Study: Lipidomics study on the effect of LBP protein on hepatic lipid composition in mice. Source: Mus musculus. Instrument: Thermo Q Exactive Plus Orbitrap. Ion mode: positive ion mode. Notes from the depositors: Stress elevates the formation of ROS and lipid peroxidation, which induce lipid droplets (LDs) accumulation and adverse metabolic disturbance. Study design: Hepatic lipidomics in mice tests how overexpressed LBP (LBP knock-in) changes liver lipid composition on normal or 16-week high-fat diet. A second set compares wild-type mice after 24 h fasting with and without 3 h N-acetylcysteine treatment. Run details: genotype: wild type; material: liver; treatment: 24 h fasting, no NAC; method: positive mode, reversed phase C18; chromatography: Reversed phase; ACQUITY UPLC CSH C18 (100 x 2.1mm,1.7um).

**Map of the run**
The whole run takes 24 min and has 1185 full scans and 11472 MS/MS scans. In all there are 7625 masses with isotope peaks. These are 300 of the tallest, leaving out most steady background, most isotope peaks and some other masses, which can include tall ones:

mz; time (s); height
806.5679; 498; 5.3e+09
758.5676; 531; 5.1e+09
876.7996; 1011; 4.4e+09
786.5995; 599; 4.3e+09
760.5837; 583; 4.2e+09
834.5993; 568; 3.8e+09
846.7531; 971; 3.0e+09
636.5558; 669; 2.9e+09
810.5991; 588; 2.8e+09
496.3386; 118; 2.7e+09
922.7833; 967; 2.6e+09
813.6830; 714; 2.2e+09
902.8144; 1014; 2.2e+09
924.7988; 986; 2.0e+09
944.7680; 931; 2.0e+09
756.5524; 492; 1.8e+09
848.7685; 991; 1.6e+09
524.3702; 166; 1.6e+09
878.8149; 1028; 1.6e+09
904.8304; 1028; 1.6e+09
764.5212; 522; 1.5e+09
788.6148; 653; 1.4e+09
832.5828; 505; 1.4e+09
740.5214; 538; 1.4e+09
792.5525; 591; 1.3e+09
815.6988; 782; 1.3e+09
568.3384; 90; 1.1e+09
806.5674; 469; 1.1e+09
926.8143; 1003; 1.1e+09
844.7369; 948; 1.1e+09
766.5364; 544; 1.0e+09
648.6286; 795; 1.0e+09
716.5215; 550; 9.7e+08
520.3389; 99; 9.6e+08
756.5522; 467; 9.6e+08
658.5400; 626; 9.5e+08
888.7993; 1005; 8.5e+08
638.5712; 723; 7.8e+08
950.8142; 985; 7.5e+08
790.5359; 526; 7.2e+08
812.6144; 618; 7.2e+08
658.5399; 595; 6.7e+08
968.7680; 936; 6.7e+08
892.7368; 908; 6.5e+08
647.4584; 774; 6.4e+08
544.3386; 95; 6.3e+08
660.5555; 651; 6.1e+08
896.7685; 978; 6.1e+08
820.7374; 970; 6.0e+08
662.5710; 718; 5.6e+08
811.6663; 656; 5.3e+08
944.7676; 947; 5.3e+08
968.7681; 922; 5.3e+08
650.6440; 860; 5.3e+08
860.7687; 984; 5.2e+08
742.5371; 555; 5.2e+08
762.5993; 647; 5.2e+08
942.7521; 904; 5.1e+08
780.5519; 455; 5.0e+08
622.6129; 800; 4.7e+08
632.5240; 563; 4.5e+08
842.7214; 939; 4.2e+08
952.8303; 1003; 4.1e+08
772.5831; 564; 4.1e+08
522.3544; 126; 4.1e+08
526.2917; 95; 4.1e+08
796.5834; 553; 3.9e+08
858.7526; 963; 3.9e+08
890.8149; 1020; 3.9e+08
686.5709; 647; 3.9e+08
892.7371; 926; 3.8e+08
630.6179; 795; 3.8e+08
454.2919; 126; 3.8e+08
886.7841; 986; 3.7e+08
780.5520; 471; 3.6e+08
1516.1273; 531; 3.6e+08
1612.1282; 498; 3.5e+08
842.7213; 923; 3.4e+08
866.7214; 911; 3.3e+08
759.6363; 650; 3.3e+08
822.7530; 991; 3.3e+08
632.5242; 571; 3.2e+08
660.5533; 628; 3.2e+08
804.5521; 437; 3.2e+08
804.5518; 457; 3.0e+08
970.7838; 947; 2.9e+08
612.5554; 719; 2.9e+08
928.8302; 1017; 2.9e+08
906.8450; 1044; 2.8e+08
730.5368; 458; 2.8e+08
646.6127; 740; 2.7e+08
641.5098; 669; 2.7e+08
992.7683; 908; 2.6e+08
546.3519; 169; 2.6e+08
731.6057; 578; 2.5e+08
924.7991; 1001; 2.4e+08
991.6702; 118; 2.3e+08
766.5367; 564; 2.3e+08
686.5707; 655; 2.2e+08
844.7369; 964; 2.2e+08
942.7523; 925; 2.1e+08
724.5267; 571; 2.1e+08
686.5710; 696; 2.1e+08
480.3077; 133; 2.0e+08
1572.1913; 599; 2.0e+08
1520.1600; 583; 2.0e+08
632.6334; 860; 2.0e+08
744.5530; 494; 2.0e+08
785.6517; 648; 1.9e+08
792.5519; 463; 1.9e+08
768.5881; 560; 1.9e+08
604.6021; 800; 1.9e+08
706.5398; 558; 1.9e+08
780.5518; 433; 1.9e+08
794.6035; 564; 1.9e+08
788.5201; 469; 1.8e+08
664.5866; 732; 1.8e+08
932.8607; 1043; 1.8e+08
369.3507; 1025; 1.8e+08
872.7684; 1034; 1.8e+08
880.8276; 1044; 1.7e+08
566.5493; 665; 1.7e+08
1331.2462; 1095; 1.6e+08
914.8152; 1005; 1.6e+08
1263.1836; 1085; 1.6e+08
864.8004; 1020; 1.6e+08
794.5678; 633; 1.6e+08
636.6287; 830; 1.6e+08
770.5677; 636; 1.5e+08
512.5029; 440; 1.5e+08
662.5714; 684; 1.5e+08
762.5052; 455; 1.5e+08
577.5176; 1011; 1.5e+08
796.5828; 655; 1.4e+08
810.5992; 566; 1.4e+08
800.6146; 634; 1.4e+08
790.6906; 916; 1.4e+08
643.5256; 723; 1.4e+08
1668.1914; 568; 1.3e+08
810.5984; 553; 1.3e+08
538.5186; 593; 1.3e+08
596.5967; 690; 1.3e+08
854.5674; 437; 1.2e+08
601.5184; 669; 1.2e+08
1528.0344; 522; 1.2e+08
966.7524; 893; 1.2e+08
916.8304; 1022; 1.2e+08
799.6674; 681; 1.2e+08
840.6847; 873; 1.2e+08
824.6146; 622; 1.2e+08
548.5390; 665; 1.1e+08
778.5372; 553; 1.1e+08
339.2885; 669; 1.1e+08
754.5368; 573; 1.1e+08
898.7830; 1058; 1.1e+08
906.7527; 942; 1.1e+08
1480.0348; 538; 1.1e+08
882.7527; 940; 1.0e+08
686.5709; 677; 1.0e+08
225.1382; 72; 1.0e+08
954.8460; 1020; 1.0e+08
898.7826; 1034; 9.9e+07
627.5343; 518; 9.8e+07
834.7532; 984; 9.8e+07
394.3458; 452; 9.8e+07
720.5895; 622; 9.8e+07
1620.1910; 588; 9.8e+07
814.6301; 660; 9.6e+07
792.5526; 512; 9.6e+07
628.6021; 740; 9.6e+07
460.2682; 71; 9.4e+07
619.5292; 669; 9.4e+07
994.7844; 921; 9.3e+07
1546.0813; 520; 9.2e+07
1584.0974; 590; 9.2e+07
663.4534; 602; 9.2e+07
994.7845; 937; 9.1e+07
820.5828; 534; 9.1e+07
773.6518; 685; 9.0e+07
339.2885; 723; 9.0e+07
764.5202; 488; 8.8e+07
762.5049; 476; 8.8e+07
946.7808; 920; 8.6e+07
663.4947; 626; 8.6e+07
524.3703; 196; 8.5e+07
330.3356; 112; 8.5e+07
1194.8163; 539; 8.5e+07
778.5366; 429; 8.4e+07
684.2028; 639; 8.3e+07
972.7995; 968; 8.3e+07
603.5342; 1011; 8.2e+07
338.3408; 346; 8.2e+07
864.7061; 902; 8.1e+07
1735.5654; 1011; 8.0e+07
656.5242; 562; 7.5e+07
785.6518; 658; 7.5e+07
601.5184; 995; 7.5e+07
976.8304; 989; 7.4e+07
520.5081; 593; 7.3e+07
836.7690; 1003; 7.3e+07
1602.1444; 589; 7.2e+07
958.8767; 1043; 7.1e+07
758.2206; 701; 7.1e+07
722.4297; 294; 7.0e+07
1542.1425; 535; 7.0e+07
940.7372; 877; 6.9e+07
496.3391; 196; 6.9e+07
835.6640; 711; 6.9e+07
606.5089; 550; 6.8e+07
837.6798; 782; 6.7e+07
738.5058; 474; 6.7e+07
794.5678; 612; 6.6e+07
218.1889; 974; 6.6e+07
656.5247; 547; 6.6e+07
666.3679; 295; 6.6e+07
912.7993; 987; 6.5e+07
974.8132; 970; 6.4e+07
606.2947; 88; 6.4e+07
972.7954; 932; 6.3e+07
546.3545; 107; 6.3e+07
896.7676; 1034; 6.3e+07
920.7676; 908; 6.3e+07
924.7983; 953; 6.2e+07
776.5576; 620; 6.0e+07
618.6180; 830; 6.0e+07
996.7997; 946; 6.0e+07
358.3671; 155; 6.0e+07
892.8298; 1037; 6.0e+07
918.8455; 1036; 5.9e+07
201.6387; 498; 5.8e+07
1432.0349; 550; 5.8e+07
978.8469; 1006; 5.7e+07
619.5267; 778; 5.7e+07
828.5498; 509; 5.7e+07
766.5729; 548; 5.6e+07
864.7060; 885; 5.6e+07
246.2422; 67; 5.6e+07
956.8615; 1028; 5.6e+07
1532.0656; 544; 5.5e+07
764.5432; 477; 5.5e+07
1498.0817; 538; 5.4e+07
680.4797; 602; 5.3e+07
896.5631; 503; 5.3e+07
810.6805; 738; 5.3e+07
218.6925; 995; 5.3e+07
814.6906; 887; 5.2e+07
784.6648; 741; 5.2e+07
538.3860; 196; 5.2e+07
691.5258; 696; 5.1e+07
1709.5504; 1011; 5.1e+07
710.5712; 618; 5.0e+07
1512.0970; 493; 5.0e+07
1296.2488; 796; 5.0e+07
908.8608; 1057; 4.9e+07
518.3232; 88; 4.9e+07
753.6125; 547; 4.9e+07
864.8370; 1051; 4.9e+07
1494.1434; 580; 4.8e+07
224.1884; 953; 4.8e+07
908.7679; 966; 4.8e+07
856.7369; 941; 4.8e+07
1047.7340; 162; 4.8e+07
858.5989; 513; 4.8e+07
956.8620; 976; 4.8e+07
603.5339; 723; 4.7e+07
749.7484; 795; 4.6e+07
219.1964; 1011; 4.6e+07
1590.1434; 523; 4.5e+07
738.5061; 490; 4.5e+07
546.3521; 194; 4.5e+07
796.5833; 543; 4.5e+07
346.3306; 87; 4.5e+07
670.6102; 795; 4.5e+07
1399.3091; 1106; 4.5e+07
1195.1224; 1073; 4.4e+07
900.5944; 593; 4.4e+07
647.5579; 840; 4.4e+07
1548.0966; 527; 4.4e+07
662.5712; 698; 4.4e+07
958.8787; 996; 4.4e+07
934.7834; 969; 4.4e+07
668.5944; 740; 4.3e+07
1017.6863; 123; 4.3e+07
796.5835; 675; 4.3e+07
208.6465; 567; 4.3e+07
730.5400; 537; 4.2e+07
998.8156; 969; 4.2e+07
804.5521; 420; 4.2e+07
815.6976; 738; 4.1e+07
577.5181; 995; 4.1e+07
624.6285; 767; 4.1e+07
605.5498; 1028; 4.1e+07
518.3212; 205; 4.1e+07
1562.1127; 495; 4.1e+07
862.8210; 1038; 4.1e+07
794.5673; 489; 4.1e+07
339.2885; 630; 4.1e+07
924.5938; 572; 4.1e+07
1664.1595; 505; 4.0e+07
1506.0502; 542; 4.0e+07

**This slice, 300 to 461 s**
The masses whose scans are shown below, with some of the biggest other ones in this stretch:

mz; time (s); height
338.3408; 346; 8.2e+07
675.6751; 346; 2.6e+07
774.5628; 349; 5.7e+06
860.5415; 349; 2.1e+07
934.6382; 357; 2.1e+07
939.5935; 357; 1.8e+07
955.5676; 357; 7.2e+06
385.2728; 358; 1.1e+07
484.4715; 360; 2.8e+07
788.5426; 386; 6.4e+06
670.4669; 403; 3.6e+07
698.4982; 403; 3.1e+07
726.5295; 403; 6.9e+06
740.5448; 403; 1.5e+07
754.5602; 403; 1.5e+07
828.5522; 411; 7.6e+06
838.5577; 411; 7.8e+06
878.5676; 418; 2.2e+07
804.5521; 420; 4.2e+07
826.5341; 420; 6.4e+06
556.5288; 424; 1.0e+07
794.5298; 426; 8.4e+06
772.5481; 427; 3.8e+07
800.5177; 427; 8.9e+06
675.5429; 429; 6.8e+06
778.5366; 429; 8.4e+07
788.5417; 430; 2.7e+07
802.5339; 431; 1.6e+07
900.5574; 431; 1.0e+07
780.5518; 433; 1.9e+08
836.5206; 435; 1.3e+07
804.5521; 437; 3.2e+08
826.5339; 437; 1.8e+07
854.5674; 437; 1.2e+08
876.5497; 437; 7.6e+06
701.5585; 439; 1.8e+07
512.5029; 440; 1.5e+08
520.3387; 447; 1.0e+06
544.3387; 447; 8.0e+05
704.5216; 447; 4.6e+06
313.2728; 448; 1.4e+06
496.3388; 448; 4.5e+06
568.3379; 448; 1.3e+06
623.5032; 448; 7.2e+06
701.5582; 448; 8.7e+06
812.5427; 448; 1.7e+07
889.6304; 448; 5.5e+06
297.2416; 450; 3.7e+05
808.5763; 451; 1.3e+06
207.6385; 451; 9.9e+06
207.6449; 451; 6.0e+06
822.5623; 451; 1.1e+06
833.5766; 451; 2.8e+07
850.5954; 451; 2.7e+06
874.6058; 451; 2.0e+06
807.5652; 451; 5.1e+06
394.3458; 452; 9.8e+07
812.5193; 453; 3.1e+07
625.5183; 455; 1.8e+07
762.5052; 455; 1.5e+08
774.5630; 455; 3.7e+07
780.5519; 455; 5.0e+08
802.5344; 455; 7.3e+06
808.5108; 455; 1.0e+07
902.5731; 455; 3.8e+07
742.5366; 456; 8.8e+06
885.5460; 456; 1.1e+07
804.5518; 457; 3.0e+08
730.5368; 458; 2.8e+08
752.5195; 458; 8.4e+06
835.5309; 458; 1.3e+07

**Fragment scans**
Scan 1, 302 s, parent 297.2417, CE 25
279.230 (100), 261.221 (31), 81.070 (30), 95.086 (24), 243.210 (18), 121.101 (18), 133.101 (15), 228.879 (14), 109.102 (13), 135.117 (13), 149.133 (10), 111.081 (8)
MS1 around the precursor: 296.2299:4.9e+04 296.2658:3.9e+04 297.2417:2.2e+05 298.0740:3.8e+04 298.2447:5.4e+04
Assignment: The ion is C18H33O3+.

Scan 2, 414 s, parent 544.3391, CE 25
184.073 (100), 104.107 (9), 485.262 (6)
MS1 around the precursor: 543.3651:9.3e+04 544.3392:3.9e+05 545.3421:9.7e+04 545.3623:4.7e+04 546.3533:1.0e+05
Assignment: LPC 20:4, C28H50NO7P, [M+H]+; lysophosphatidylcholine by its class-specific fragments.
Fragment ions:
- 104.107 = C5H14NO+
- 184.073 = C5H15NO4P+

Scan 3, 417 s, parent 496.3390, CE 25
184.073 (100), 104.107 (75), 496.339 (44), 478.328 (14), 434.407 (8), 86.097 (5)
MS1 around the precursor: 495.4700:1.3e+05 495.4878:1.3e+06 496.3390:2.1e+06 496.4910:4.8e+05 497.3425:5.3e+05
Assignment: LPC 16:0, C24H50NO7P, [M+H]+; lysophosphatidylcholine by its class-specific fragments. The spectrum gives chain length, not branching or attachment site.
Fragment ions:
- 86.097 = C5H12N+
- 104.107 = C5H14NO+
- 184.073 = C5H15NO4P+
- 478.328 = C24H49NO6P+
- 496.339 = C24H51NO7P+ precursor

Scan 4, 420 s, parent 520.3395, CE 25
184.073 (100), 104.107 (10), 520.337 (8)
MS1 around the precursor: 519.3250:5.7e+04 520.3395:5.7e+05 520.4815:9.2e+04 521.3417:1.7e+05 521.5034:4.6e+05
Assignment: Lipid: LPC 18:2 (C26H50NO7P, [M+H]+).
Fragment ions:
- 104.107 = C5H14NO+
- 184.073 = C5H15NO4P+
- 520.337 = C26H51NO7P+ precursor

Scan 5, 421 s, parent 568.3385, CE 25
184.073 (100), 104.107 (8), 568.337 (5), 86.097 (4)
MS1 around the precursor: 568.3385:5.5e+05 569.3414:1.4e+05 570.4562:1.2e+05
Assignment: [M+H]+ of LPC 22:6, C30H50NO7P (rule-based lipid annotation).
Fragment ions:
- 86.097 = C5H12N+
- 104.107 = C5H14NO+
- 184.073 = C5H15NO4P+
- 568.337 = C30H51NO7P+ precursor

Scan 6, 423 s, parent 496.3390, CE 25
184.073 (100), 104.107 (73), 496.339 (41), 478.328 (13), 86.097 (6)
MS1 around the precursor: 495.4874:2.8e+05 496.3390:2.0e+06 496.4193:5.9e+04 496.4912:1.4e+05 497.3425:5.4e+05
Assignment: LPC 16:0, C24H50NO7P, [M+H]+; lysophosphatidylcholine by its class-specific fragments.
Fragment ions:
- 86.097 = C5H12N+
- 104.107 = C5H14NO+
- 184.073 = C5H15NO4P+
- 478.328 = C24H49NO6P+
- 496.339 = C24H51NO7P+ precursor

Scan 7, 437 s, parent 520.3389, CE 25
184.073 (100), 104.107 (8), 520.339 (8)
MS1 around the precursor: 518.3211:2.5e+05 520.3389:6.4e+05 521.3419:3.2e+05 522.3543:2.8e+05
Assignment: Lipid: LPC 18:2 (C26H50NO7P, [M+H]+). The chain is known only by its carbons and double bonds.
Fragment ions:
- 104.107 = C5H14NO+
- 184.073 = C5H15NO4P+
- 520.339 = C26H51NO7P+ precursor

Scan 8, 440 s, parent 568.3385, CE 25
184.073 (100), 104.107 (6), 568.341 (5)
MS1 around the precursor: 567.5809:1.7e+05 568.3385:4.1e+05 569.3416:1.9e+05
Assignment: [M+H]+ of LPC 22:6, C30H50NO7P (rule-based lipid annotation). The chain is known only by its carbons and double bonds.
Fragment ions:
- 104.107 = C5H14NO+
- 184.073 = C5H15NO4P+
- 568.341 = C30H51NO7P+ precursor

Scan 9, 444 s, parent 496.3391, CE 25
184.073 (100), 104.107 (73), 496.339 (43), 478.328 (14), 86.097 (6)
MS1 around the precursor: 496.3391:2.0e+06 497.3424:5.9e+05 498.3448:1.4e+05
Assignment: Fragments are those of a lysophosphatidylcholine. Mass fits LPC 16:0, C24H50NO7P, as [M+H]+. Branching and the place of the chain on the backbone are not determined.
Fragment ions:
- 86.097 = C5H12N+
- 104.107 = C5H14NO+
- 184.073 = C5H15NO4P+
- 478.328 = C24H49NO6P+
- 496.339 = C24H51NO7P+ precursor

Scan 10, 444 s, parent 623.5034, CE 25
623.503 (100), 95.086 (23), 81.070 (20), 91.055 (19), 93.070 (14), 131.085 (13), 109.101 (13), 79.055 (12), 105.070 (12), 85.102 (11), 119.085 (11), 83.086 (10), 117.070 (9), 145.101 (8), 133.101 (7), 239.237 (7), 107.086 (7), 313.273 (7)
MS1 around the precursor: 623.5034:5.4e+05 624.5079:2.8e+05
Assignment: C41H67O4+; most likely C41H68O5 as [M+H-H2O]+. No structure assigned.
Fragment ions:
- 79.055 = C6H7+
- 81.070 = C6H9+
- 83.086 = C6H11+
- 85.102 = C6H13+
- 91.055 = C7H7+
- 93.070 = C7H9+
- 95.086 = C7H11+
- 105.070 = C8H9+
- 107.086 = C8H11+
- 109.101 = C8H13+
- 117.070 = C9H9+
- 119.085 = C9H11+
- 131.085 = C10H11+
- 133.101 = C10H13+
- 145.101 = C11H13+
- 239.237 = C16H31O+
- 623.503 = C41H67O4+ precursor

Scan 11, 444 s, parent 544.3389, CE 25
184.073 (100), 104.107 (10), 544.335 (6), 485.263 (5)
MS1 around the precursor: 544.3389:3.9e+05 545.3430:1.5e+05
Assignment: Level 3: LPC 20:4 | C28H50NO7P | [M+H]+. Double-bond position and branching are not determined.
Fragment ions:
- 104.107 = C5H14NO+
- 184.073 = C5H15NO4P+
- 544.335 = C28H51NO7P+ precursor

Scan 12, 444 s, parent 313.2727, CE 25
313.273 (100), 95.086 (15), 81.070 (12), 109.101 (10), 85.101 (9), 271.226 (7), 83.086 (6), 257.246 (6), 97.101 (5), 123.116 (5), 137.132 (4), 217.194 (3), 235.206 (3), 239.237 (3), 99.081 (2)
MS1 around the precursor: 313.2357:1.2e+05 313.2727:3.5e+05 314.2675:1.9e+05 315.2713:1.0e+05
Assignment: The ion is C19H37O3+. May be an in-source fragment.
Fragment ions:
- 81.070 = C6H9+
- 83.086 = C6H11+
- 85.101 = C6H13+
- 95.086 = C7H11+
- 97.101 = C7H13+
- 99.081 = C6H11O+
- 109.101 = C8H13+
- 123.116 = C9H15+
- 137.132 = C10H17+
- 235.206 = C16H27O+
- 239.237 = C16H31O+
- 313.273 = C19H37O3+ precursor

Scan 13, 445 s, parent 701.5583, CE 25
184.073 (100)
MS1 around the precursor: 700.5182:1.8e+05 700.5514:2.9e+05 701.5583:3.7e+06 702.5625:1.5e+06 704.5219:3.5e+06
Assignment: C39H78N2O6P+; most likely C39H77N2O6P as [M+H]+. No structure assigned.
Fragment ions:
- 184.073 = C5H15NO4P+

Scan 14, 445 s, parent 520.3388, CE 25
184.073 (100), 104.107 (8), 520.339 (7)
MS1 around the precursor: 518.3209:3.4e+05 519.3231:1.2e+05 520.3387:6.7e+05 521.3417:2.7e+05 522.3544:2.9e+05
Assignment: Level 3: LPC 18:2 | C26H50NO7P | [M+H]+. The chain is known only by its carbons and double bonds.
Fragment ions:
- 104.107 = C5H14NO+
- 184.073 = C5H15NO4P+
- 520.339 = C26H51NO7P+ precursor

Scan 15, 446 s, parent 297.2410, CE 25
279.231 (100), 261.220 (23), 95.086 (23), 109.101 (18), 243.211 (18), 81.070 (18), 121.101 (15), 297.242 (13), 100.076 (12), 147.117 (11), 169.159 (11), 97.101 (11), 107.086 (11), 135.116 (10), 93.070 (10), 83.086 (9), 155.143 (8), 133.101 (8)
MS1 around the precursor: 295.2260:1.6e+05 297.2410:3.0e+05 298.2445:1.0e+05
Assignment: The ion is C18H33O3+.
Fragment ions:
- 81.070 = C6H9+
- 83.086 = C6H11+
- 93.070 = C7H9+
- 95.086 = C7H11+
- 97.101 = C7H13+
- 107.086 = C8H11+
- 109.101 = C8H13+
- 121.101 = C9H13+
- 133.101 = C10H13+
- 135.116 = C10H15+
- 147.117 = C11H15+
- 155.143 = C10H19O+
- 169.159 = C11H21O+
- 243.211 = C18H27+
- 279.231 = C18H31O2+
- 297.242 = C18H33O3+ precursor

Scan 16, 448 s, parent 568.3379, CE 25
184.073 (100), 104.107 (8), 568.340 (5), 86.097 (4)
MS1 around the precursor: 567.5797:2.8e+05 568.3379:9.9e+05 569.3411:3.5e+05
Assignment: lysophosphatidylcholine; LPC 22:6; C30H50NO7P; [M+H]+. Double-bond position and branching are not determined.
Fragment ions:
- 86.097 = C5H12N+
- 104.107 = C5H14NO+
- 184.073 = C5H15NO4P+
- 568.340 = C30H51NO7P+ precursor

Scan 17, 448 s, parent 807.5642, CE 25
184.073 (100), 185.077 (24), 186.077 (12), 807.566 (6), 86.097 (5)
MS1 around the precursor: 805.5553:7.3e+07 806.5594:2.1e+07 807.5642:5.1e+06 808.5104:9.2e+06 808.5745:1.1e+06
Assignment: The ion is C45H80N2O8P+. Another ion of the same compound would help confirm this.
Fragment ions:
- 86.097 = C5H12N+
- 184.073 = C5H15NO4P+
- 807.566 = C45H80N2O8P+ precursor

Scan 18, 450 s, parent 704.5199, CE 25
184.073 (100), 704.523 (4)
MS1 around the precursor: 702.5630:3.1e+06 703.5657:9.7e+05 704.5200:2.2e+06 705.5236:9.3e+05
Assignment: Fragments are those of a phosphatidylcholine. Mass fits PC 30:1, C38H74NO8P, as [M+H]+. Only the total of carbons and double bonds is known.
Fragment ions:
- 184.073 = C5H15NO4P+
- 704.523 = C38H75NO8P+ precursor

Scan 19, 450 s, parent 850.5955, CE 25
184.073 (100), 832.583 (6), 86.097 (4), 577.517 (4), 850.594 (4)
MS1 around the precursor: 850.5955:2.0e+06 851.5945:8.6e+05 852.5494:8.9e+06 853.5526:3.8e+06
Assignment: C48H85NO9P+; most likely C48H84NO9P as [M+H]+. No structure assigned. Likely class: Glycerophospholipids.
Fragment ions:
- 86.097 = C5H12N+
- 184.073 = C5H15NO4P+
- 832.583 = C48H83NO8P+
- 850.594 = C48H85NO9P+ precursor

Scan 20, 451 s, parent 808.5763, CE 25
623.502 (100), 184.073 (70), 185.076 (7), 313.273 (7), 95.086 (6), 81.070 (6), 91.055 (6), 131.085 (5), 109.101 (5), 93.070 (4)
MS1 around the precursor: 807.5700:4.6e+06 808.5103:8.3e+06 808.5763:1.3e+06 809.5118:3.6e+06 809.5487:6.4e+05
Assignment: By mass alone: 95.086 C7H11+, 91.055 C7H7+, 81.070 C6H9+. No confident formula. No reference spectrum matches. The spectrum may be mixed.

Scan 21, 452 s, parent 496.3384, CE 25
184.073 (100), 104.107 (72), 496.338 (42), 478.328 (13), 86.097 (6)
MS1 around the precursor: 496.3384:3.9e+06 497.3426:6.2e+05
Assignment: lysophosphatidylcholine; LPC 16:0; C24H50NO7P; [M+H]+.
Fragment ions:
- 86.097 = C5H12N+
- 104.107 = C5H14NO+
- 184.073 = C5H15NO4P+
- 478.328 = C24H49NO6P+
- 496.338 = C24H51NO7P+ precursor

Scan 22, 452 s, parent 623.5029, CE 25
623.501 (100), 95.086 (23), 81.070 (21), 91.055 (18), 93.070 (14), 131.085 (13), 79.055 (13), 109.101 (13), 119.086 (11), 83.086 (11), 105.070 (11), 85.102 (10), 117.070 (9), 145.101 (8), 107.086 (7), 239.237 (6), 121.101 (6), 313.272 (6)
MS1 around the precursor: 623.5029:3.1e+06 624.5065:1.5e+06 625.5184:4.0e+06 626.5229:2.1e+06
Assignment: Formula candidates: C41H67O4+ 0.88. Under C41H67O4+: assigned product ions: 239.237 C16H31O+, 145.101 C11H13+, 131.085 C10H11+, 121.101 C9H13+, 119.086 C9H11+, 117.070 C9H9+, 109.101 C8H13+, 107.086 C8H11+, 105.070 C8H9+, 95.086 C7H11+, 93.070 C7H9+, 91.055 C7H7+, 85.102 C6H13+, 83.086 C6H11+, 81.070 C6H9+, 79.055 C6H7+. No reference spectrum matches.

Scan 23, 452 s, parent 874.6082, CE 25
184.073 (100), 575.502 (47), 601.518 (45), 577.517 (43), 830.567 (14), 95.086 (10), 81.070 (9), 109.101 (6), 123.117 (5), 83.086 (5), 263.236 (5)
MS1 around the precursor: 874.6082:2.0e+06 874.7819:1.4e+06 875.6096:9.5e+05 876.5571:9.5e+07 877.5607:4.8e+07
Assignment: By mass alone: 123.117 C9H15+, 109.101 C8H13+, 95.086 C7H11+, 83.086 C6H11+, 81.070 C6H9+. No confident formula. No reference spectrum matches.

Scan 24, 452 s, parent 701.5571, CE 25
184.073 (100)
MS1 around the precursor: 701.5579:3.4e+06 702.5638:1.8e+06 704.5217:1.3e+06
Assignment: C39H78N2O6P+; most likely C39H77N2O6P as [M+H]+. No structure assigned.
Fragment ions:
- 184.073 = C5H15NO4P+

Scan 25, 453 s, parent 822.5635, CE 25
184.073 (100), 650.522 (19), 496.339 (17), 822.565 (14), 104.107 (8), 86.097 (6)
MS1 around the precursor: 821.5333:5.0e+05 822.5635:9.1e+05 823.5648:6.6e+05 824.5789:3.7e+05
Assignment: Probably PC 38:6;O, C46H80NO9P, as [M+H]+.
Fragment ions:
- 86.097 = C5H12N+
- 104.107 = C5H14NO+
- 184.073 = C5H15NO4P+
- 496.339 = C24H51NO7P+
- 822.565 = C46H81NO9P+ precursor

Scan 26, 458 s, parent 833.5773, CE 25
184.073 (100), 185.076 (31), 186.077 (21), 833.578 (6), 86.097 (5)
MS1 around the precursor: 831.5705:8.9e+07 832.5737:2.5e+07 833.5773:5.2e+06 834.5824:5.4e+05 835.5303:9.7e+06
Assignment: Best ion formula, uncertain: C47H82N2O8P+.
Fragment ions:
- 86.097 = C5H12N+
- 184.073 = C5H15NO4P+
- 186.077 = C8H12NO4+
- 833.578 = C47H82N2O8P+ precursor

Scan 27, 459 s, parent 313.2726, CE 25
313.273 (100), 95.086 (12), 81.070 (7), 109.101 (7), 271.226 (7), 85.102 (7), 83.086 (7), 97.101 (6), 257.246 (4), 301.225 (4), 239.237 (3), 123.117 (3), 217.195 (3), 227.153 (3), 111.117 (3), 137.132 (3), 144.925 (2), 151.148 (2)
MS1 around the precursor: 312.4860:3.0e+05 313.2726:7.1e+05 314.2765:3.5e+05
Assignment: Neutral losses: C3H6 to 271.226. By mass alone: 151.148 C11H19+, 123.117 C9H15+, 111.117 C8H15+, 109.101 C8H13+, 97.101 C7H13+, 95.086 C7H11+, 85.102 C6H13+, 83.086 C6H11+, 81.070 C6H9+. No confident formula. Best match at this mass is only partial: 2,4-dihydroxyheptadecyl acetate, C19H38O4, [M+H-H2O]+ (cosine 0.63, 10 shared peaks).

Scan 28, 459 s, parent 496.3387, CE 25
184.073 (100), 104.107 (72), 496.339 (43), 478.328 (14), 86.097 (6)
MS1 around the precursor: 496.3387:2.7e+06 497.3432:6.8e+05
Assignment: lysophosphatidylcholine; LPC 16:0; C24H50NO7P; [M+H]+.
Fragment ions:
- 86.097 = C5H12N+
- 104.107 = C5H14NO+
- 184.073 = C5H15NO4P+
- 478.328 = C24H49NO6P+
- 496.339 = C24H51NO7P+ precursor

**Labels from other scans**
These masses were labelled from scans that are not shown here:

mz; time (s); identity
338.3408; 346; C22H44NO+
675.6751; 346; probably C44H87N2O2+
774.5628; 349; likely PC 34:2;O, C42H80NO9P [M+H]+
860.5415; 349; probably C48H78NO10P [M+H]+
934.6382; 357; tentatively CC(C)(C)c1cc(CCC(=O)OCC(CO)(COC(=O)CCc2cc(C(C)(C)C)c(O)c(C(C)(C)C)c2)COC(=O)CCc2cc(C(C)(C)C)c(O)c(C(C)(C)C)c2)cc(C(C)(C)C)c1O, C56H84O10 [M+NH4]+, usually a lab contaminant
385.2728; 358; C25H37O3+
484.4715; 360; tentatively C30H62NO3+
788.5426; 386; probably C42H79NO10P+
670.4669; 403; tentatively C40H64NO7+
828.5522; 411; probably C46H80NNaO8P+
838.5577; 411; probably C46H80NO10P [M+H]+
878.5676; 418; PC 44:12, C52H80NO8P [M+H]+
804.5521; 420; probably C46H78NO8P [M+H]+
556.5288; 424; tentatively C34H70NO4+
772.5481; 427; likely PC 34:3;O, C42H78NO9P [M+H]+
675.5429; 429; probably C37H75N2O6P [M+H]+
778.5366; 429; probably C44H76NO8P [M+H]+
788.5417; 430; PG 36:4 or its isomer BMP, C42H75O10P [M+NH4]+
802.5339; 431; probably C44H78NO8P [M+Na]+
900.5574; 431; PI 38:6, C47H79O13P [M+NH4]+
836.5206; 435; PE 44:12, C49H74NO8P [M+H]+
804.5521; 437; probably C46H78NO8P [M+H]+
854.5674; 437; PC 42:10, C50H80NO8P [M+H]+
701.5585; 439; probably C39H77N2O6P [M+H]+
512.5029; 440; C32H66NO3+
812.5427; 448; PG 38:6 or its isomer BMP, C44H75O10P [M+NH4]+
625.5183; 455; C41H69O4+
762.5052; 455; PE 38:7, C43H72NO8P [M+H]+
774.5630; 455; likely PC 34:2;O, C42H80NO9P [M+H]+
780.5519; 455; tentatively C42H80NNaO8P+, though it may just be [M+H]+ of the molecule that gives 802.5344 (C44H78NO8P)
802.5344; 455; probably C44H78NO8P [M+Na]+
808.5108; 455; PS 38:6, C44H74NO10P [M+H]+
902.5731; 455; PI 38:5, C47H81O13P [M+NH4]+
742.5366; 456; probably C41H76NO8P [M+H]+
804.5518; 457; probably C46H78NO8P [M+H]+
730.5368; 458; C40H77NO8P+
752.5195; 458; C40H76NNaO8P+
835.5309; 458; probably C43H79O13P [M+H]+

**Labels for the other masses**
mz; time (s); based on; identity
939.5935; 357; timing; probably [M+Na]+ of the molecule that gives 934.6382 (C56H84O10), usually a lab contaminant
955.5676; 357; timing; probably [M+K]+ of the molecule that gives 934.6382 (C56H84O10), usually a lab contaminant
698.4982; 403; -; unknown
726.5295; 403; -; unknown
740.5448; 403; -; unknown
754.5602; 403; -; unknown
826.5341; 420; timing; probably [M+Na]+ of the molecule that gives 804.5521 (C46H78NO8P)
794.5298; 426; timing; probably [M+Na]+ of the molecule that gives 772.5481 (likely PC 34:3;O)
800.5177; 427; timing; probably [M+Na]+ of the molecule that gives 778.5366 (C44H76NO8P)
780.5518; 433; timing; probably [M+H]+ of the molecule that gives 802.5339 (C44H78NO8P)
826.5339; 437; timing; probably [M+Na]+ of the molecule that gives 804.5521 (C46H78NO8P)
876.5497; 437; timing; probably [M+Na]+ of the molecule that gives 854.5674 (PC 42:10)
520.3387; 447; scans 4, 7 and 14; LPC 18:2, C26H50NO7P [M+H]+
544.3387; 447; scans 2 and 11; LPC 20:4, C28H50NO7P [M+H]+
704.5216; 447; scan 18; PC 30:1, C38H74NO8P [M+H]+
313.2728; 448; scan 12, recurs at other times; C19H37O3+ (perhaps background, or a peak's tail)
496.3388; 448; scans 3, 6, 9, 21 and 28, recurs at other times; LPC 16:0, C24H50NO7P [M+H]+ (perhaps background, or a peak's tail)
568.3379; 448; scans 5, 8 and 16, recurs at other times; LPC 22:6, C30H50NO7P [M+H]+ (perhaps background, or a peak's tail)
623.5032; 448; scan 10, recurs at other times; probably C41H68O5 [M+H-H2O]+ (perhaps background, or a peak's tail)
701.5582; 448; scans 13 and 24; probably C39H77N2O6P [M+H]+
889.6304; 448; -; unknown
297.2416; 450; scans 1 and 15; probably C18H33O3+
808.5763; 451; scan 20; unknown
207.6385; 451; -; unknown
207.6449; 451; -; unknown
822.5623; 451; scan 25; likely PC 38:6;O, C46H80NO9P [M+H]+
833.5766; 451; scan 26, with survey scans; probably an isotope peak of 830.5675, and not the ion that its scan alone suggests
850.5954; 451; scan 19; probably C48H84NO9P [M+H]+
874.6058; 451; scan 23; unknown
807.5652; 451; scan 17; probably C45H80N2O8P+
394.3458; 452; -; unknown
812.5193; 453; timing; probably [M+K]+ of the molecule that gives 774.5630 (likely PC 34:2;O)
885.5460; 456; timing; probably [M+H]+ of the molecule that gives 902.5731 (PI 38:5)

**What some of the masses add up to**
- At 357 s, 3 masses probably come from one molecule, tentatively CC(C)(C)c1cc(CCC(=O)OCC(CO)(COC(=O)CCc2cc(C(C)(C)C)c(O)c(C(C)(C)C)c2)COC(=O)CCc2cc(C(C)(C)C)c(O)c(C(C)(C)C)c2)cc(C(C)(C)C)c1O (C56H84O10), usually a lab contaminant: 934.6382 [M+NH4]+, 939.5935 [M+Na]+ and 955.5676 [M+K]+.
- At 420 s, 2 masses probably come from one molecule, C46H78NO8P: 804.5521 [M+H]+ and 826.5341 [M+Na]+.
- At 427 s, 2 masses probably come from one molecule, likely PC 34:3;O (C42H78NO9P): 772.5481 [M+H]+ and 794.5298 [M+Na]+.
- At 429 s, 2 masses probably come from one molecule, C44H76NO8P: 778.5366 [M+H]+ and 800.5177 [M+Na]+.
- At 431 s, 2 masses probably come from one molecule, C44H78NO8P: 802.5339 [M+Na]+ and 780.5518 [M+H]+.
- At 437 s, 2 masses probably come from one molecule, PC 42:10 (C50H80NO8P): 854.5674 [M+H]+ and 876.5497 [M+Na]+.
- At 437 s, 2 masses probably come from one molecule, C46H78NO8P: 804.5521 [M+H]+ and 826.5339 [M+Na]+.
- At 455 s, 2 masses probably come from one molecule, PI 38:5 (C47H81O13P): 902.5731 [M+NH4]+ and 885.5460 [M+H]+.
- At 455 s, 2 masses probably come from one molecule, likely PC 34:2;O (C42H80NO9P): 774.5630 [M+H]+ and 812.5193 [M+K]+.